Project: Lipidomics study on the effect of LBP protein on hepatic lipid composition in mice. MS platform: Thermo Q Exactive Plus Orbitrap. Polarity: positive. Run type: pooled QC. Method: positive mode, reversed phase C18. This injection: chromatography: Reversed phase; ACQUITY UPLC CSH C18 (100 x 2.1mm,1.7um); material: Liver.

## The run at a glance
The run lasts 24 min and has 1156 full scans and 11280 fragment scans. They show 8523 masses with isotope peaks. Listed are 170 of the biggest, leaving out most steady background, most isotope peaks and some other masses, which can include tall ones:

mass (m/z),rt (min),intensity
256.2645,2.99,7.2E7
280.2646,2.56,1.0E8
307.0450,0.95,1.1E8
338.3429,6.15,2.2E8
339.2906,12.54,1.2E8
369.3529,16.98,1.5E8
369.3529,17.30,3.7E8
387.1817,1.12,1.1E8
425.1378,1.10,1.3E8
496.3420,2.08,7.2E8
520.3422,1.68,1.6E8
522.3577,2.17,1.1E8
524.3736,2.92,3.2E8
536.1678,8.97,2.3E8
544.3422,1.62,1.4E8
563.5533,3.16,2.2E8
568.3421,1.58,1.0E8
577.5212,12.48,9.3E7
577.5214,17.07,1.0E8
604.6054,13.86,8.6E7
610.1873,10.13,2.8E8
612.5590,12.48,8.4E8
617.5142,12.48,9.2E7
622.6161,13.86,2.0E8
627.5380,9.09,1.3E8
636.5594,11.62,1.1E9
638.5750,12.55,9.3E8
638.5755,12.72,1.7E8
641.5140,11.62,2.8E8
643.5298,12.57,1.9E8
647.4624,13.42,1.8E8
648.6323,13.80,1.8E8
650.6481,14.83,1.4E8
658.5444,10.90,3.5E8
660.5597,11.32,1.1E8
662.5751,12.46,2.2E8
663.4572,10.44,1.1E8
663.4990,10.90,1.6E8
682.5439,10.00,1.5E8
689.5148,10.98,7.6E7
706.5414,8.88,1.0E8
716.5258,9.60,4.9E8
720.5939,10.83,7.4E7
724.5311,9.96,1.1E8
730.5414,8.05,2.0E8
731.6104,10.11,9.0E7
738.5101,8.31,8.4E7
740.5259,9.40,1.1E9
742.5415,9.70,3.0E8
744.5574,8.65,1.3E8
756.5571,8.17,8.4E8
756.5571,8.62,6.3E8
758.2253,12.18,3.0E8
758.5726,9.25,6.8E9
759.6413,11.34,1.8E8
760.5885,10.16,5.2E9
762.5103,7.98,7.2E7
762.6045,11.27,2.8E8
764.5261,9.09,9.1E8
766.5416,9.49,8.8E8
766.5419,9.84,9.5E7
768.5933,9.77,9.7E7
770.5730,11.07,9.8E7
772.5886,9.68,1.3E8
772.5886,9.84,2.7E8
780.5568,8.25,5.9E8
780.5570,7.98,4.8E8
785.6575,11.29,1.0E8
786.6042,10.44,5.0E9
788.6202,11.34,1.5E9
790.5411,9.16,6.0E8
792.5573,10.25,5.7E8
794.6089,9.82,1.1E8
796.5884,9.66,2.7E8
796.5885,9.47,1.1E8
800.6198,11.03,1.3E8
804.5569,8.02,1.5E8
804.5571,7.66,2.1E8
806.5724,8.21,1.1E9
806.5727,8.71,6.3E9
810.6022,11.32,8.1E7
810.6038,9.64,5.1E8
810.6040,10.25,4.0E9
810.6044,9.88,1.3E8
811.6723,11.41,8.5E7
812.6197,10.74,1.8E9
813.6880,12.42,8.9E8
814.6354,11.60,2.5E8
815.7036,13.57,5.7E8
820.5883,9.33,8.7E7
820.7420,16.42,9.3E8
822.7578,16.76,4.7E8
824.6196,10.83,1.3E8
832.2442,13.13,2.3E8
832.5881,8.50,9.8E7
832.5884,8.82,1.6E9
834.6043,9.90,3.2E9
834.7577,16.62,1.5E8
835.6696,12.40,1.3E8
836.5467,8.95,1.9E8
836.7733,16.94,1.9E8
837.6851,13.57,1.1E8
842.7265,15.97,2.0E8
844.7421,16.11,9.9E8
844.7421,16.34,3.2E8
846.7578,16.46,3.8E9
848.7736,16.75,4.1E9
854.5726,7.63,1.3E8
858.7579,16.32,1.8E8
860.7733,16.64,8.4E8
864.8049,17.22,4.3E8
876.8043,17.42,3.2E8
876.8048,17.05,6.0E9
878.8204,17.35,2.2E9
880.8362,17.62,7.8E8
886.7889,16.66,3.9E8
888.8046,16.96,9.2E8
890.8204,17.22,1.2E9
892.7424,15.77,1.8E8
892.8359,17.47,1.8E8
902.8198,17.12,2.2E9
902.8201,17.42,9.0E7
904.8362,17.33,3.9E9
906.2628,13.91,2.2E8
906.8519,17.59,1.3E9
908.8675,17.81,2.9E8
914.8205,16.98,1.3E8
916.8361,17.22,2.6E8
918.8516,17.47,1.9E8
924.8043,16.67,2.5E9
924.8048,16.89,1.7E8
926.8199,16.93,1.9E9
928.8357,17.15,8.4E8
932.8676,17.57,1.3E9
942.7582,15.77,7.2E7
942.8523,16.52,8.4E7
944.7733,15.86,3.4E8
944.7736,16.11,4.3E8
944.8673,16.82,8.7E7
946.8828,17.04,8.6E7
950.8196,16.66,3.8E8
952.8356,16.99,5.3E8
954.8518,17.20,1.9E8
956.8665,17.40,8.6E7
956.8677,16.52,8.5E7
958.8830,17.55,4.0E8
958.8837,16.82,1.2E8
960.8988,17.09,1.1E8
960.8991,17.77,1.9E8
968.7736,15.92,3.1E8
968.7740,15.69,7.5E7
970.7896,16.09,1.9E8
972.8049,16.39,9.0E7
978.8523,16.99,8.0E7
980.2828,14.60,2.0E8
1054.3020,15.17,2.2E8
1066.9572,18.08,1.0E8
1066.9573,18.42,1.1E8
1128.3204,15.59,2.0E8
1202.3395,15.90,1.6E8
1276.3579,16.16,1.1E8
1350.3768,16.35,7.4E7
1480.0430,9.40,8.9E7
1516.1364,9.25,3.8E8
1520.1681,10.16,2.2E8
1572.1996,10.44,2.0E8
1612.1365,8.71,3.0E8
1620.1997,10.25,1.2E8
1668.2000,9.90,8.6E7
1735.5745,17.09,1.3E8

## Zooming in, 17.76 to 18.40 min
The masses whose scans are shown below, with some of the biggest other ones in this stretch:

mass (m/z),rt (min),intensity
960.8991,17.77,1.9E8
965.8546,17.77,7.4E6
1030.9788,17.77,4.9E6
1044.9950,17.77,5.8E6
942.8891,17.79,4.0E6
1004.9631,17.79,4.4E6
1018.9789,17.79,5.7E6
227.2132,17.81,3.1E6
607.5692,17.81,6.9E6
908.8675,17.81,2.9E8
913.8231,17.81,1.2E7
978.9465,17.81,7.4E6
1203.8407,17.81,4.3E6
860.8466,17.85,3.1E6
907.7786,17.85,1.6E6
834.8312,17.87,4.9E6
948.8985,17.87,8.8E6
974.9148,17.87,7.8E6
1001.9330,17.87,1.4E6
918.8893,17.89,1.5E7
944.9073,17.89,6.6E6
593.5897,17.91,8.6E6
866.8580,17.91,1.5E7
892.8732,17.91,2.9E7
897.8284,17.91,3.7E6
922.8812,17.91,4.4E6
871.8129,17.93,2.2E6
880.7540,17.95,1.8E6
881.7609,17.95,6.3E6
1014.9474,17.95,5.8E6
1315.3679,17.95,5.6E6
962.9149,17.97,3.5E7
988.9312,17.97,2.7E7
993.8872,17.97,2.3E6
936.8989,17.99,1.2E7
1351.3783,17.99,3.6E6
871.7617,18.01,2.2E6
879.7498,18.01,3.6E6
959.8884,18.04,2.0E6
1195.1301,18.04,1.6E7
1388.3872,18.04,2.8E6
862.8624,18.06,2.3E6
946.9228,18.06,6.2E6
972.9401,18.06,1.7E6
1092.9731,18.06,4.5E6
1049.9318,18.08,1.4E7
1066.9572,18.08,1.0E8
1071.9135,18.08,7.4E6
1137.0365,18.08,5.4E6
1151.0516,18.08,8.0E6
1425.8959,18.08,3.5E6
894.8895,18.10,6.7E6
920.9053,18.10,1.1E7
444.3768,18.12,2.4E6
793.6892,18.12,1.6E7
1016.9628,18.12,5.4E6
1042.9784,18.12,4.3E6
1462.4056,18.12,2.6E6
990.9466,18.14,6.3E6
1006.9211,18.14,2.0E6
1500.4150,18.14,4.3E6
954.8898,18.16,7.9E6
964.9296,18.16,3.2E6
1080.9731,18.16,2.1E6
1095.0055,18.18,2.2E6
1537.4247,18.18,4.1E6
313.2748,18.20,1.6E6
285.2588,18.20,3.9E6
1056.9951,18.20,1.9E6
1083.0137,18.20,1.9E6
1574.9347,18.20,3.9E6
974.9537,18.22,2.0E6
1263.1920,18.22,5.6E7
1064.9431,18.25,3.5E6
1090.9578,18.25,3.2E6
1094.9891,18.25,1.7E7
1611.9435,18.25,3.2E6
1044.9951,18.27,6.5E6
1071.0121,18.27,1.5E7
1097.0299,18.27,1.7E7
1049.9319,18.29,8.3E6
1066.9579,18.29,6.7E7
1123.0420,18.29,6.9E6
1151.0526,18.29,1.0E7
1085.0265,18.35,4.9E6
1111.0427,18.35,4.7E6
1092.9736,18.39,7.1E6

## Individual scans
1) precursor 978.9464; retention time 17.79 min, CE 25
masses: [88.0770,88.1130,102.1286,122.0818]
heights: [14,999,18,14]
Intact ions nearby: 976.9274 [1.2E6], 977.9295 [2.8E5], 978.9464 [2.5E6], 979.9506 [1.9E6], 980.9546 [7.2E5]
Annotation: Composition C62H124NO6+; not identified further. Class: Glycerolipids.

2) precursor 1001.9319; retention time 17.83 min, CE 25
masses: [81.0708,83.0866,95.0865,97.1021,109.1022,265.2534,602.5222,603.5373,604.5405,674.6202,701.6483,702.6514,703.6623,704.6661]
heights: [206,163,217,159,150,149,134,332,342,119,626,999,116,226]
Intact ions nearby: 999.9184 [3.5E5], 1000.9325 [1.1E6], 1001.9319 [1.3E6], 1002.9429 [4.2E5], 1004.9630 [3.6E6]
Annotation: Composition C64H122NO6+; not identified further. The selected precursor is its M+1 isotope peak.

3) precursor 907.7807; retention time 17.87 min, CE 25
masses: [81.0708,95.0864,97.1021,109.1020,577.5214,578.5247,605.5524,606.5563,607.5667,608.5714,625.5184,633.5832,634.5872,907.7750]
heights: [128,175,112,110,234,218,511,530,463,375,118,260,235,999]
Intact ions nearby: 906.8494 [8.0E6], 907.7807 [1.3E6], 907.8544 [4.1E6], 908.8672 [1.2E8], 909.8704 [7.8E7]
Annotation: Composition C57H104NaO6+; not identified further. Class: Glycerolipids. This scan alone may not settle the call. The spectrum may be mixed.
Peak formulas, by exact mass:
- 81.0708 C6H9+
- 95.0864 C7H11+
- 97.1021 C7H13+
- 109.1020 C8H13+
- 605.5524 C37H74NaO4+
- 607.5667 C37H76NaO4+
- 633.5832 C39H78NaO4+
- 907.7750 precursor

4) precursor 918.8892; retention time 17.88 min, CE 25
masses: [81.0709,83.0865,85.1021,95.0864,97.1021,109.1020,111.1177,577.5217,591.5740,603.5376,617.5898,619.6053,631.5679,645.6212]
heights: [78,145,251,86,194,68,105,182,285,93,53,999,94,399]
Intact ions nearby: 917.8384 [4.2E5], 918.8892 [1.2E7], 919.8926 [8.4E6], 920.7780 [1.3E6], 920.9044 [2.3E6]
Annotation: Tentative composition C59H116NO5+.
Peak formulas, by exact mass:
- 81.0709 C6H9+
- 83.0865 C6H11+
- 85.1021 C6H13+
- 95.0864 C7H11+
- 97.1021 C7H13+
- 109.1020 C8H13+
- 111.1177 C8H15+
- 577.5217 C37H69O4+
- 591.5740 C39H75O3+
- 617.5898 C41H77O3+
- 619.6053 C41H79O3+
- 645.6212 C43H81O3+

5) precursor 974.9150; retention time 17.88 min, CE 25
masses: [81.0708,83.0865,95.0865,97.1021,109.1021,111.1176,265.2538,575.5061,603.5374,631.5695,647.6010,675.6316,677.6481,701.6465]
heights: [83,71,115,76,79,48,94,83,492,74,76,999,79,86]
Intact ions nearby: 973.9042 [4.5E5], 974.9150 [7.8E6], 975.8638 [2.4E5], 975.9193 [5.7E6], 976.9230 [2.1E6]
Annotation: Level 3: TG 59:2 | C62H116O6 | [M+NH4]+.
Peak formulas, by exact mass:
- 81.0708 C6H9+
- 83.0865 C6H11+
- 95.0865 C7H11+
- 97.1021 C7H13+
- 109.1021 C8H13+
- 111.1176 C8H15+
- 265.2538 C18H33O+
- 575.5061 C37H67O4+
- 603.5374 C39H71O4+
- 631.5695 C41H75O4+
- 647.6010 C42H79O4+
- 675.6316 C44H83O4+
- 677.6481 C44H85O4+

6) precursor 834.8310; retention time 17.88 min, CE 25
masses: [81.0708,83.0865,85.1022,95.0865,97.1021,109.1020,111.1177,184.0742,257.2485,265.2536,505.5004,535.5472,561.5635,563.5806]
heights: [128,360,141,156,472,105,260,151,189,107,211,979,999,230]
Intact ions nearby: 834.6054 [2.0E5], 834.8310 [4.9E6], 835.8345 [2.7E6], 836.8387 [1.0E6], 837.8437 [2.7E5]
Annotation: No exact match. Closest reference: TG 52:1 ([M+NH4]+ 878.8171), shifted by -43.9898 (-CO2). Formula C54H104O4, [M+NH4]+. The formula is firmer than the structure.
Peak formulas, by exact mass:
- 81.0708 C6H9+
- 83.0865 C6H11+
- 85.1022 C6H13+
- 95.0865 C7H11+
- 97.1021 C7H13+
- 109.1020 C8H13+
- 111.1177 C8H15+
- 505.5004 C34H65O2+
- 535.5472 C36H71O2+
- 561.5635 C38H73O2+

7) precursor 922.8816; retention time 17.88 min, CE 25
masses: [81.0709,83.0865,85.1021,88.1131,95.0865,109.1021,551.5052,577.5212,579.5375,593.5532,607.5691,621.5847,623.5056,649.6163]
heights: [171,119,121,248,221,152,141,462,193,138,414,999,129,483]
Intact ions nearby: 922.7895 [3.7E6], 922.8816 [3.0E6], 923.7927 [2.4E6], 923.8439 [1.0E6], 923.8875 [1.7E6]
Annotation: Composition C58H116NO6+; not identified further. Class: Glycerolipids.
Peak formulas, by exact mass:
- 81.0709 C6H9+
- 83.0865 C6H11+
- 85.1021 C6H13+
- 95.0865 C7H11+
- 109.1021 C8H13+
- 579.5375 C37H71O4+
- 593.5532 C38H73O4+
- 607.5691 C39H75O4+
- 621.5847 C40H77O4+
- 649.6163 C42H81O4+

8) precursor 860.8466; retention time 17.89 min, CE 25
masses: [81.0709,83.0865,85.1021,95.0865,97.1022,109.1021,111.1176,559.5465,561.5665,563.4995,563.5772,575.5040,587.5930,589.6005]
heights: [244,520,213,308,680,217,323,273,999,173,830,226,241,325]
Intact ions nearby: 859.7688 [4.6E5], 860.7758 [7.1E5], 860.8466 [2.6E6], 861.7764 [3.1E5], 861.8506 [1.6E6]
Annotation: Tentative composition C56H110NO4+.
Peak formulas, by exact mass:
- 81.0709 C6H9+
- 83.0865 C6H11+
- 85.1021 C6H13+
- 95.0865 C7H11+
- 97.1022 C7H13+
- 109.1021 C8H13+
- 111.1176 C8H15+
- 561.5665 C38H73O2+

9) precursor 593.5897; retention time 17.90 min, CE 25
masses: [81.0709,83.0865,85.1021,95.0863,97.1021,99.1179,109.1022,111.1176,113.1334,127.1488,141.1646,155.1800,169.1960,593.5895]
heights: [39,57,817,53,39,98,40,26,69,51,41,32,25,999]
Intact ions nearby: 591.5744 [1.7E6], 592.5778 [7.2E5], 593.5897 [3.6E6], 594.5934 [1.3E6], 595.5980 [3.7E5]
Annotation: Level 4: C39H77O3+.
Peak formulas, by exact mass:
- 81.0709 C6H9+
- 83.0865 C6H11+
- 85.1021 C6H13+
- 95.0863 C7H11+
- 97.1021 C7H13+
- 99.1179 C7H15+
- 109.1022 C8H13+
- 113.1334 C8H17+
- 127.1488 C9H19+
- 141.1646 C10H21+
- 593.5895 precursor

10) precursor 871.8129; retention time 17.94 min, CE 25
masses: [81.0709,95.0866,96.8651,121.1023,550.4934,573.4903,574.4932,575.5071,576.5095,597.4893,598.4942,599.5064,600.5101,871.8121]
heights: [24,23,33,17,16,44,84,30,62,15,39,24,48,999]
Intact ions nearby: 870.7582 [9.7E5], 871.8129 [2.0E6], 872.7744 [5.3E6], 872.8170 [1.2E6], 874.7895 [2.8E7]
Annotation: Tentative composition C55H108NaO5+. Another ion of the same compound would help confirm this.

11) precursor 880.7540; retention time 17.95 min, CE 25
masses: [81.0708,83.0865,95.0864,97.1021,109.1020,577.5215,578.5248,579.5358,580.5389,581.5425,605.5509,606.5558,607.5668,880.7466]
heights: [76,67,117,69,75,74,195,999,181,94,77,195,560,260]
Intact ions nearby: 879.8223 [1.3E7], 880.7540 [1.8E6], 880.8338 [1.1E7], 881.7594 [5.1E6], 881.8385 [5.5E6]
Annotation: By mass alone: 109.1020 C8H13+, 97.1021 C7H13+, 95.0864 C7H11+, 83.0865 C6H11+, 81.0708 C6H9+. The spectrum may be mixed.

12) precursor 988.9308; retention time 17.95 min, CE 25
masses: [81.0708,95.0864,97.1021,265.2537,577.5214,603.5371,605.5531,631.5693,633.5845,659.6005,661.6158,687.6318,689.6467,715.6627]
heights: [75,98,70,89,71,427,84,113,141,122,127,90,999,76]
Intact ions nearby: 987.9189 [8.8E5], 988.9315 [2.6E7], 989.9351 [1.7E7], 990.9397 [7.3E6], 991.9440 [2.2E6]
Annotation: triacylglycerol; TG 60:2; C63H118O6; [M+NH4]+.
Peak formulas, by exact mass:
- 81.0708 C6H9+
- 95.0864 C7H11+
- 97.1021 C7H13+
- 577.5214 C37H69O4+
- 605.5531 C39H73O4+
- 631.5693 C41H75O4+
- 633.5845 C41H77O4+
- 659.6005 C43H79O4+
- 661.6158 C43H81O4+
- 687.6318 C45H83O4+

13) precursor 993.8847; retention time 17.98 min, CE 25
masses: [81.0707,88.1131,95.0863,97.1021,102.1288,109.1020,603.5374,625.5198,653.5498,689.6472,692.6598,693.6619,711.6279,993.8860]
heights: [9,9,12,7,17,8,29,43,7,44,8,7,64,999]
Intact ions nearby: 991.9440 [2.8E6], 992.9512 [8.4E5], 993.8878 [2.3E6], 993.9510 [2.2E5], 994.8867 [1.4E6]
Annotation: Elutes with scan 12, and together they fit one molecule, C63H118O6, as [M+NH4]+ there and [M+Na]+ here. That would make the ion C63H118NaO6+.
Peak formulas, by exact mass:
- 81.0707 C6H9+
- 95.0863 C7H11+
- 97.1021 C7H13+
- 109.1020 C8H13+
- 625.5198 C39H70NaO4+
- 693.6619 C48H85O2+
- 993.8860 precursor

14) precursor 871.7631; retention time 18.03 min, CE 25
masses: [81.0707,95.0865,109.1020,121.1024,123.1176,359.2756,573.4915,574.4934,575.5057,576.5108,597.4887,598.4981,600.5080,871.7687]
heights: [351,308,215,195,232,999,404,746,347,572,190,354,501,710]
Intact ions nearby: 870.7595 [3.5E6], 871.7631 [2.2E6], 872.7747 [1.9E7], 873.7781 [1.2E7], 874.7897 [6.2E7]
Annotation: Tentative composition C55H100NO6+.

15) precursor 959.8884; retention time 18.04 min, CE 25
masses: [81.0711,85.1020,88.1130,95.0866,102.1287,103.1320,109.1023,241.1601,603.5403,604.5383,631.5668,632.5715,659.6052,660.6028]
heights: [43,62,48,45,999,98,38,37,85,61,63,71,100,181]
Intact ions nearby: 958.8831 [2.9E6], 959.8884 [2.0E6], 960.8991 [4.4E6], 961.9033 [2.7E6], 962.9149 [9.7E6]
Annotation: Composition C61H116NO6+; not identified further. Class: Glycerolipids. The selected precursor is its M+1 isotope peak.

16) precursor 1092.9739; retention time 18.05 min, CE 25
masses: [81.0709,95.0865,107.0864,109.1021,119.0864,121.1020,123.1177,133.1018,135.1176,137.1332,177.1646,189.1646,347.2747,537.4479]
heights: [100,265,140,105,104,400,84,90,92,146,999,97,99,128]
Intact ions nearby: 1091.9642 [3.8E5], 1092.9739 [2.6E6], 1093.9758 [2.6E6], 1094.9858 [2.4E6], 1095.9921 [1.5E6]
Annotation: By mass alone: 137.1332 C10H17+, 135.1176 C10H15+, 133.1018 C10H13+, 123.1177 C9H15+, 119.0864 C9H11+, 109.1021 C8H13+, 107.0864 C8H11+, 95.0865 C7H11+, 81.0709 C6H9+.

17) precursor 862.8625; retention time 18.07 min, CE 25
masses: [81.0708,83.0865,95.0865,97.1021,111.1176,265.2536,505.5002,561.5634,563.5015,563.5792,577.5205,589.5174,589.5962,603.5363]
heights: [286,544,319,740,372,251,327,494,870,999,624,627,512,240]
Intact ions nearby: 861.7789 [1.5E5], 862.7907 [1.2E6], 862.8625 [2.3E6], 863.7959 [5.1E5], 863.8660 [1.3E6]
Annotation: Tentative composition C56H112NO4+.
Peak formulas, by exact mass:
- 81.0708 C6H9+
- 83.0865 C6H11+
- 95.0865 C7H11+
- 97.1021 C7H13+
- 111.1176 C8H15+
- 505.5002 C34H65O2+
- 561.5634 C38H73O2+
- 563.5792 C38H75O2+
- 589.5962 C40H77O2+
Ranked candidates for C56H108O4 [M+NH4]+:
- 38-[(Z)-octadec-9-enoyl]oxyoctatriacontanoic acid, CCCCCCCCC=CCCCCCCCC(=O)OCCCCCCCCCCCCCCCCCCCCCCCCCCCCCCCCCCCCCC(=O)O 11%
- 36-icos-13-enoyloxyhexatriacontanoic acid, CCCCCCC=CCCCCCCCCCCCC(=O)OCCCCCCCCCCCCCCCCCCCCCCCCCCCCCCCCCCCC(=O)O 6%
- 32-tetracos-15-enoyloxydotriacontanoic acid, CCCCCCCCC=CCCCCCCCCCCCCCC(=O)OCCCCCCCCCCCCCCCCCCCCCCCCCCCCCCCC(=O)O 5%
- 34-docos-13-enoyloxytetratriacontanoic acid, CCCCCCCCC=CCCCCCCCCCCCC(=O)OCCCCCCCCCCCCCCCCCCCCCCCCCCCCCCCCCC(=O)O 5%
- none of these 73%

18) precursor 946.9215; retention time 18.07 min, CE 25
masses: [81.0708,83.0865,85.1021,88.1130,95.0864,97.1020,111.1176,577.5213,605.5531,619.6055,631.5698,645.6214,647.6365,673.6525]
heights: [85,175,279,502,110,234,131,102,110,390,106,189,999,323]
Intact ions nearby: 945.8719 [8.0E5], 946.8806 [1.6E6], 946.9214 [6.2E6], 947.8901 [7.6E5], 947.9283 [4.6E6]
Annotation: Tentative composition C61H120NO5+.
Peak formulas, by exact mass:
- 81.0708 C6H9+
- 83.0865 C6H11+
- 85.1021 C6H13+
- 95.0864 C7H11+
- 97.1020 C7H13+
- 111.1176 C8H15+
- 605.5531 C39H73O4+
- 619.6055 C41H79O3+
- 645.6214 C43H81O3+
- 647.6365 C43H83O3+
- 673.6525 C45H85O3+

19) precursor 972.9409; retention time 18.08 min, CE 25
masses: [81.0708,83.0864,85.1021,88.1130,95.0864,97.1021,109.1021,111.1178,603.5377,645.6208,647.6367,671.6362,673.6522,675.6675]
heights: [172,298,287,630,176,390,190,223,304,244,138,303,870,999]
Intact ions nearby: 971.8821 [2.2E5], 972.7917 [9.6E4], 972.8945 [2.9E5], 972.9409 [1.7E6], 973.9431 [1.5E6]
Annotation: Tentative composition C63H122NO5+. Another ion of the same compound would help confirm this.
Peak formulas, by exact mass:
- 81.0708 C6H9+
- 83.0864 C6H11+
- 85.1021 C6H13+
- 88.1130 C5H14N+
- 95.0864 C7H11+
- 97.1021 C7H13+
- 109.1021 C8H13+
- 111.1178 C8H15+
- 603.5377 C39H71O4+
- 645.6208 C43H81O3+
- 647.6367 C43H83O3+
- 673.6522 C45H85O3+

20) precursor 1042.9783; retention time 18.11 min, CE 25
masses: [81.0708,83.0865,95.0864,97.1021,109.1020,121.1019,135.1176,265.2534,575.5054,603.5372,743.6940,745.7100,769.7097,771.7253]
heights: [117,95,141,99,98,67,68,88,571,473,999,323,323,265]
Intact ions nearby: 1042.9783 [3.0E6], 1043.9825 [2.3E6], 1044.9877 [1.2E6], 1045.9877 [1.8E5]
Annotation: Composition C67H128NO6+; not identified further.

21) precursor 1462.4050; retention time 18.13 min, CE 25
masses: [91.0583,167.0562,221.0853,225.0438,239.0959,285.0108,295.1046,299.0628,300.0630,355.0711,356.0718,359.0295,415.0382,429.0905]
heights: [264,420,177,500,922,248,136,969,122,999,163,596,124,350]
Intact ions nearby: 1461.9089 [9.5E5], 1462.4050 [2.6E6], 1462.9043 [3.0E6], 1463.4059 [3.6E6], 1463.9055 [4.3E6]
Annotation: Likely siloxane background ion. The spectrum may be mixed.

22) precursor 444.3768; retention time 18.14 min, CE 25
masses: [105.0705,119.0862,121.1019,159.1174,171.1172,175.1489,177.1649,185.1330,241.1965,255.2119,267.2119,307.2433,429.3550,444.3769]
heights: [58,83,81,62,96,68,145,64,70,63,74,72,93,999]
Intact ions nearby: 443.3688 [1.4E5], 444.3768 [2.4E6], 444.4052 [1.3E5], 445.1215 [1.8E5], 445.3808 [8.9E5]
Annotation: By mass alone: 119.0862 C9H11+, 105.0705 C8H9+.

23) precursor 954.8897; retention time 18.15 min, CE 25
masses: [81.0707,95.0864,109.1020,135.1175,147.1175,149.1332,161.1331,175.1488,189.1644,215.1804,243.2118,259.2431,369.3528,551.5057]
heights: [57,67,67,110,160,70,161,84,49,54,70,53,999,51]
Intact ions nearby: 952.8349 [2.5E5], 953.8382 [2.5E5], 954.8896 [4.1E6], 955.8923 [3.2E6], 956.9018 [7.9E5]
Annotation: By mass alone: 161.1331 C12H17+, 149.1332 C11H17+, 147.1175 C11H15+, 135.1175 C10H15+, 109.1020 C8H13+, 95.0864 C7H11+, 81.0707 C6H9+.

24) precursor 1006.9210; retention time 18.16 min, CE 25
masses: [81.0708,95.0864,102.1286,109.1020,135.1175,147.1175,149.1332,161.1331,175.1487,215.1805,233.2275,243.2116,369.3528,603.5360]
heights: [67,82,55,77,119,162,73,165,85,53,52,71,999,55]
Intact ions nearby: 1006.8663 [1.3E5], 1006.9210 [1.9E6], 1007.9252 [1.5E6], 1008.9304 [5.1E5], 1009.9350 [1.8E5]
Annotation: By mass alone: 161.1331 C12H17+, 149.1332 C11H17+, 147.1175 C11H15+, 135.1175 C10H15+, 109.1020 C8H13+, 102.1286 C6H16N+, 95.0864 C7H11+, 81.0708 C6H9+.

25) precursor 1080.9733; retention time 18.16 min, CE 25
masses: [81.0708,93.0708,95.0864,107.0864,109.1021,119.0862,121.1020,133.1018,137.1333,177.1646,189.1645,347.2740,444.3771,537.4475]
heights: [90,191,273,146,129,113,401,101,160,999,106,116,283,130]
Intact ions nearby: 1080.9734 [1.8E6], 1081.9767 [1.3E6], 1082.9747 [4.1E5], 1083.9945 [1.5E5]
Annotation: By mass alone: 137.1333 C10H17+, 133.1018 C10H13+, 119.0862 C9H11+, 109.1021 C8H13+, 107.0864 C8H11+, 95.0864 C7H11+, 93.0708 C7H9+, 81.0708 C6H9+.

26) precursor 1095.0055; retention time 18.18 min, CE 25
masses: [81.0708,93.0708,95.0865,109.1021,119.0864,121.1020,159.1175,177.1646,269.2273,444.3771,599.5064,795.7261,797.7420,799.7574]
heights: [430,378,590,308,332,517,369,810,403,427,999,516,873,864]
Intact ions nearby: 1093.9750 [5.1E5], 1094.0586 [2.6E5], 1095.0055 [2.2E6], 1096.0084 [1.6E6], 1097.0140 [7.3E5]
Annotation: Tentative composition C71H132NO6+. Class: Glycerolipids.
Peak formulas, by exact mass:
- 81.0708 C6H9+
- 93.0708 C7H9+
- 95.0865 C7H11+
- 109.1021 C8H13+
- 119.0864 C9H11+
- 159.1175 C12H15+
- 177.1646 C13H21+
- 444.3771 C33H48+•
- 795.7261 C53H95O4+
- 797.7420 C53H97O4+
- 799.7574 C53H99O4+

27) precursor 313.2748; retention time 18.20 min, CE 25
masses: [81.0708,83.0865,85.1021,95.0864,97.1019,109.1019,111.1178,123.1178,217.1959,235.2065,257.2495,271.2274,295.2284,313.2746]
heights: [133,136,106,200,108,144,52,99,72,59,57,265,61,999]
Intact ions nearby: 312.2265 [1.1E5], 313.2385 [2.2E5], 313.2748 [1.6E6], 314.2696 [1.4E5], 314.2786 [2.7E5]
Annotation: Composition C19H37O3+; not identified further. May be an in-source fragment.
Peak formulas, by exact mass:
- 81.0708 C6H9+
- 83.0865 C6H11+
- 85.1021 C6H13+
- 95.0864 C7H11+
- 97.1019 C7H13+
- 109.1019 C8H13+
- 111.1178 C8H15+
- 123.1178 C9H15+
- 217.1959 C16H25+
- 257.2495 C16H33O2+ loss of C3H4O
- 313.2746 precursor

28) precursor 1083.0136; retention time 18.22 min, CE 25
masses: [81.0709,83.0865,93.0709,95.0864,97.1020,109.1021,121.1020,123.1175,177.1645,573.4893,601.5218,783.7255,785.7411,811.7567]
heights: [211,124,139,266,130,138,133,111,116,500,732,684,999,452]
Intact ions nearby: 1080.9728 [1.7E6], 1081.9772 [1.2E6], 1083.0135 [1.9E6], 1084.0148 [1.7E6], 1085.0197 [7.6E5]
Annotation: Composition C70H132NO6+; not identified further. This scan alone may not settle the call.

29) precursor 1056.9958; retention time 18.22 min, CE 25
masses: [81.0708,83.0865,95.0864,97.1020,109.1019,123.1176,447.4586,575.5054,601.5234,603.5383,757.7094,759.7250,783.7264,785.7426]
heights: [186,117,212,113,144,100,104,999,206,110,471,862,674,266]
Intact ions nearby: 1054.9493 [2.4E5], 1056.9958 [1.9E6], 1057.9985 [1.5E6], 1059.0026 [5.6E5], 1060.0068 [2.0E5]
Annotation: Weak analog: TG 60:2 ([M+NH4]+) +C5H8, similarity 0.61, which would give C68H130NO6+. By mass alone: 123.1176 C9H15+, 109.1019 C8H13+, 97.1020 C7H13+, 95.0864 C7H11+, 83.0865 C6H11+, 81.0708 C6H9+.

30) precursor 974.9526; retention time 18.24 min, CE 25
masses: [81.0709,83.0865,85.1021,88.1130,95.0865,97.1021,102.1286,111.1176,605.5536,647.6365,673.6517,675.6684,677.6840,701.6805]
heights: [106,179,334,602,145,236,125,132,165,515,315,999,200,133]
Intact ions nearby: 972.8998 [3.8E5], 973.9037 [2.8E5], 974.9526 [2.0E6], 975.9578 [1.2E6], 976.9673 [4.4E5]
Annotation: Composition C63H124NO5+; not identified further. Class: Glycerolipids. This scan alone may not settle the call.
Peak formulas, by exact mass:
- 81.0709 C6H9+
- 83.0865 C6H11+
- 85.1021 C6H13+
- 95.0865 C7H11+
- 97.1021 C7H13+
- 111.1176 C8H15+
- 605.5536 C39H73O4+
- 647.6365 C43H83O3+
- 675.6684 C45H87O3+
- 677.6840 C45H89O3+

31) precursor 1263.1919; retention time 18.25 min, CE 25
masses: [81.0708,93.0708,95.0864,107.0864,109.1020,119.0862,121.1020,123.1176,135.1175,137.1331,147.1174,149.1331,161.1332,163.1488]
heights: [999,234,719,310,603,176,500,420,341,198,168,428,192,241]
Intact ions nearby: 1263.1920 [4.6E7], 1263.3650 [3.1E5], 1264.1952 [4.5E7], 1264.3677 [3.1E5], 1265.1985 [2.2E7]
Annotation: By mass alone: 163.1488 C12H19+, 161.1332 C12H17+, 149.1331 C11H17+, 147.1174 C11H15+, 137.1331 C10H17+, 135.1175 C10H15+, 123.1176 C9H15+, 119.0862 C9H11+, 109.1020 C8H13+, 107.0864 C8H11+, 95.0864 C7H11+, 93.0708 C7H9+, 81.0708 C6H9+.

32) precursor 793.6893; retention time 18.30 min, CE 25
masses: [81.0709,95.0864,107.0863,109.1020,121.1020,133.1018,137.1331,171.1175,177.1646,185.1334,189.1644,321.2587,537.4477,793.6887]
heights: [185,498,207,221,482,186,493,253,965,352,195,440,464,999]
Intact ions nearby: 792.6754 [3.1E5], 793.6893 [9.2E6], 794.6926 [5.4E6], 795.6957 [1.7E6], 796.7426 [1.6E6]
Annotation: By mass alone: 137.1331 C10H17+, 133.1018 C10H13+, 109.1020 C8H13+, 107.0863 C8H11+, 95.0864 C7H11+, 81.0709 C6H9+.

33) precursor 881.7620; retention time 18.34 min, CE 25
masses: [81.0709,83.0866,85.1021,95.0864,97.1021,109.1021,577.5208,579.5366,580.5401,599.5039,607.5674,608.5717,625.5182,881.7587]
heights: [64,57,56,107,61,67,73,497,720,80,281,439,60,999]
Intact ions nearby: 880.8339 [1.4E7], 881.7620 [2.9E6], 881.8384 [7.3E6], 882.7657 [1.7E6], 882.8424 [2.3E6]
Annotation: By mass alone: 109.1021 C8H13+, 97.1021 C7H13+, 95.0864 C7H11+, 85.1021 C6H13+, 83.0866 C6H11+, 81.0709 C6H9+. The spectrum may be mixed.

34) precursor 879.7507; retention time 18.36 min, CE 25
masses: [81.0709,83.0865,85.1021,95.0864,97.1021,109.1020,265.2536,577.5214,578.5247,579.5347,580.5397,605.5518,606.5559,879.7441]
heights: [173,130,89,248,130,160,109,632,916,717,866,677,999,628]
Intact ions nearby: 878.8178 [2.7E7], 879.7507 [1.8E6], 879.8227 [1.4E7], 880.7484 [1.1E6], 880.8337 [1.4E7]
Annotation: By mass alone: 109.1020 C8H13+, 97.1021 C7H13+, 95.0864 C7H11+, 85.1021 C6H13+, 83.0865 C6H11+, 81.0709 C6H9+. The spectrum may be mixed.

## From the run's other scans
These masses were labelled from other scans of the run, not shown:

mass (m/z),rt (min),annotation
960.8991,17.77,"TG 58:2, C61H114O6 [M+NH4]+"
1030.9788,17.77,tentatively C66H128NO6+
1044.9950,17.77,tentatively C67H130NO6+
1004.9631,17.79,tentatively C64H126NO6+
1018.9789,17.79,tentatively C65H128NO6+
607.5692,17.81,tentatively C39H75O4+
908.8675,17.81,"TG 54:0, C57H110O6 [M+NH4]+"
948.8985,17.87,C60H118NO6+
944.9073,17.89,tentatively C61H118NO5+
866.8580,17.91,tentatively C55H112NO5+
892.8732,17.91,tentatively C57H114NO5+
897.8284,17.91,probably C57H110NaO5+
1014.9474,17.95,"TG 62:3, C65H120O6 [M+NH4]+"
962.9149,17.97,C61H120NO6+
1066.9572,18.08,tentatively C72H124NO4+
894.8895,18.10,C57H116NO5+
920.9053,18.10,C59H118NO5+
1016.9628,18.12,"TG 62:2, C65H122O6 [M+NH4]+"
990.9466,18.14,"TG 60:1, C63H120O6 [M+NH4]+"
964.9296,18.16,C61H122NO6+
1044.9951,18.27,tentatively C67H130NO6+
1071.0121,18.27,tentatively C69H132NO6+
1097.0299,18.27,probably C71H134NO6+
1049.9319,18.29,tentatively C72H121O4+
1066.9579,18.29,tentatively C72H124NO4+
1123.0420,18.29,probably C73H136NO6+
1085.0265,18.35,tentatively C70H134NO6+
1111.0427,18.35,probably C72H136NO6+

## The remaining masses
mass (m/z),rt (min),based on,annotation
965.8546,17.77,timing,probably [M+Na]+ of the molecule that gives 960.8991 (TG 58:2)
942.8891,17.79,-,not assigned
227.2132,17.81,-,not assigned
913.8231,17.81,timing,probably [M+Na]+ of the molecule that gives 908.8675 (TG 54:0)
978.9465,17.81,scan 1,C62H124NO6+
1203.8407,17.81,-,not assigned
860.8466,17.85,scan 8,tentatively C56H110NO4+
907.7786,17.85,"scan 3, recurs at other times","probably C57H104NaO6+ (the spectrum may be mixed) (perhaps background, or a peak's tail)"
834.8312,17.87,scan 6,probably C54H104O4 [M+NH4]+
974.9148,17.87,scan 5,"TG 59:2, C62H116O6 [M+NH4]+"
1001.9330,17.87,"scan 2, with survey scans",probably an isotope peak of 1000.9316
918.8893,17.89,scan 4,tentatively C59H116NO5+
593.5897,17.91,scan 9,C39H77O3+
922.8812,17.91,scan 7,C58H116NO6+
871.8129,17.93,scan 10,tentatively C55H108NaO5+
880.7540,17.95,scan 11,not assigned
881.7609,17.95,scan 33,not assigned
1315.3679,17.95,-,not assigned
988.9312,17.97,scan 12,"TG 60:2, C63H118O6 [M+NH4]+"
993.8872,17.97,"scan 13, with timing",probably [M+Na]+ of the molecule that gives 988.9312 (TG 60:2)
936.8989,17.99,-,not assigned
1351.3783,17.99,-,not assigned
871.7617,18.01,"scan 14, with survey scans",probably an isotope peak of 870.7591
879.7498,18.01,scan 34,not assigned
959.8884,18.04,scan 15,perhaps an isotope peak of C61H116NO6+
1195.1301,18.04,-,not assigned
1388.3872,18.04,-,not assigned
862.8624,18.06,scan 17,tentatively C56H112NO4+
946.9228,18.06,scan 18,tentatively C61H120NO5+
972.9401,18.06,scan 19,tentatively C63H122NO5+
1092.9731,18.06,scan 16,not assigned
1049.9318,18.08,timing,probably [M+H]+ of the molecule that gives 1066.9572 (tentatively C72H120O4)
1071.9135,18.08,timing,probably [M+Na]+ of the molecule that gives 1066.9572 (tentatively C72H120O4)
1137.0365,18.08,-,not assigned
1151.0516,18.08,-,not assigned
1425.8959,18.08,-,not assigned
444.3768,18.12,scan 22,not assigned
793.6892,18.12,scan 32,not assigned
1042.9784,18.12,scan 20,probably C67H128NO6+
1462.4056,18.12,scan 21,probably a siloxane background ion
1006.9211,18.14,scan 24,not assigned
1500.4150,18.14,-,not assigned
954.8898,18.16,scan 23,not assigned
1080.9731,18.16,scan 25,not assigned
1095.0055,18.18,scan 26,tentatively C71H132NO6+
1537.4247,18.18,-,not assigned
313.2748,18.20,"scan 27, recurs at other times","C19H37O3+ (perhaps background, or a peak's tail)"
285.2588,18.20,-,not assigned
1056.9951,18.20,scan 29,not assigned
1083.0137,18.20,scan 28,probably C70H132NO6+
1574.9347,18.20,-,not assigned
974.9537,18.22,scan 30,probably C63H124NO5+
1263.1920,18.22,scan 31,not assigned
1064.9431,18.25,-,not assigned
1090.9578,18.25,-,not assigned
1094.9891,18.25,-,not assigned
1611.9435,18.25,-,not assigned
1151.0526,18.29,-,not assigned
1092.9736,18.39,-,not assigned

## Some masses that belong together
- At 17.77 min, 2 masses probably come from one molecule, TG 58:2 (C61H114O6): 960.8991 [M+NH4]+ and 965.8546 [M+Na]+.
- At 17.81 min, 2 masses probably come from one molecule, TG 54:0 (C57H110O6): 908.8675 [M+NH4]+ and 913.8231 [M+Na]+.
- At 17.97 min, 2 masses probably come from one molecule, TG 60:2 (C63H118O6): 988.9312 [M+NH4]+ and 993.8872 [M+Na]+.
- At 18.08 min, 3 masses probably come from one molecule, C72H120O4: 1066.9572 [M+NH4]+, 1049.9318 [M+H]+ and 1071.9135 [M+Na]+.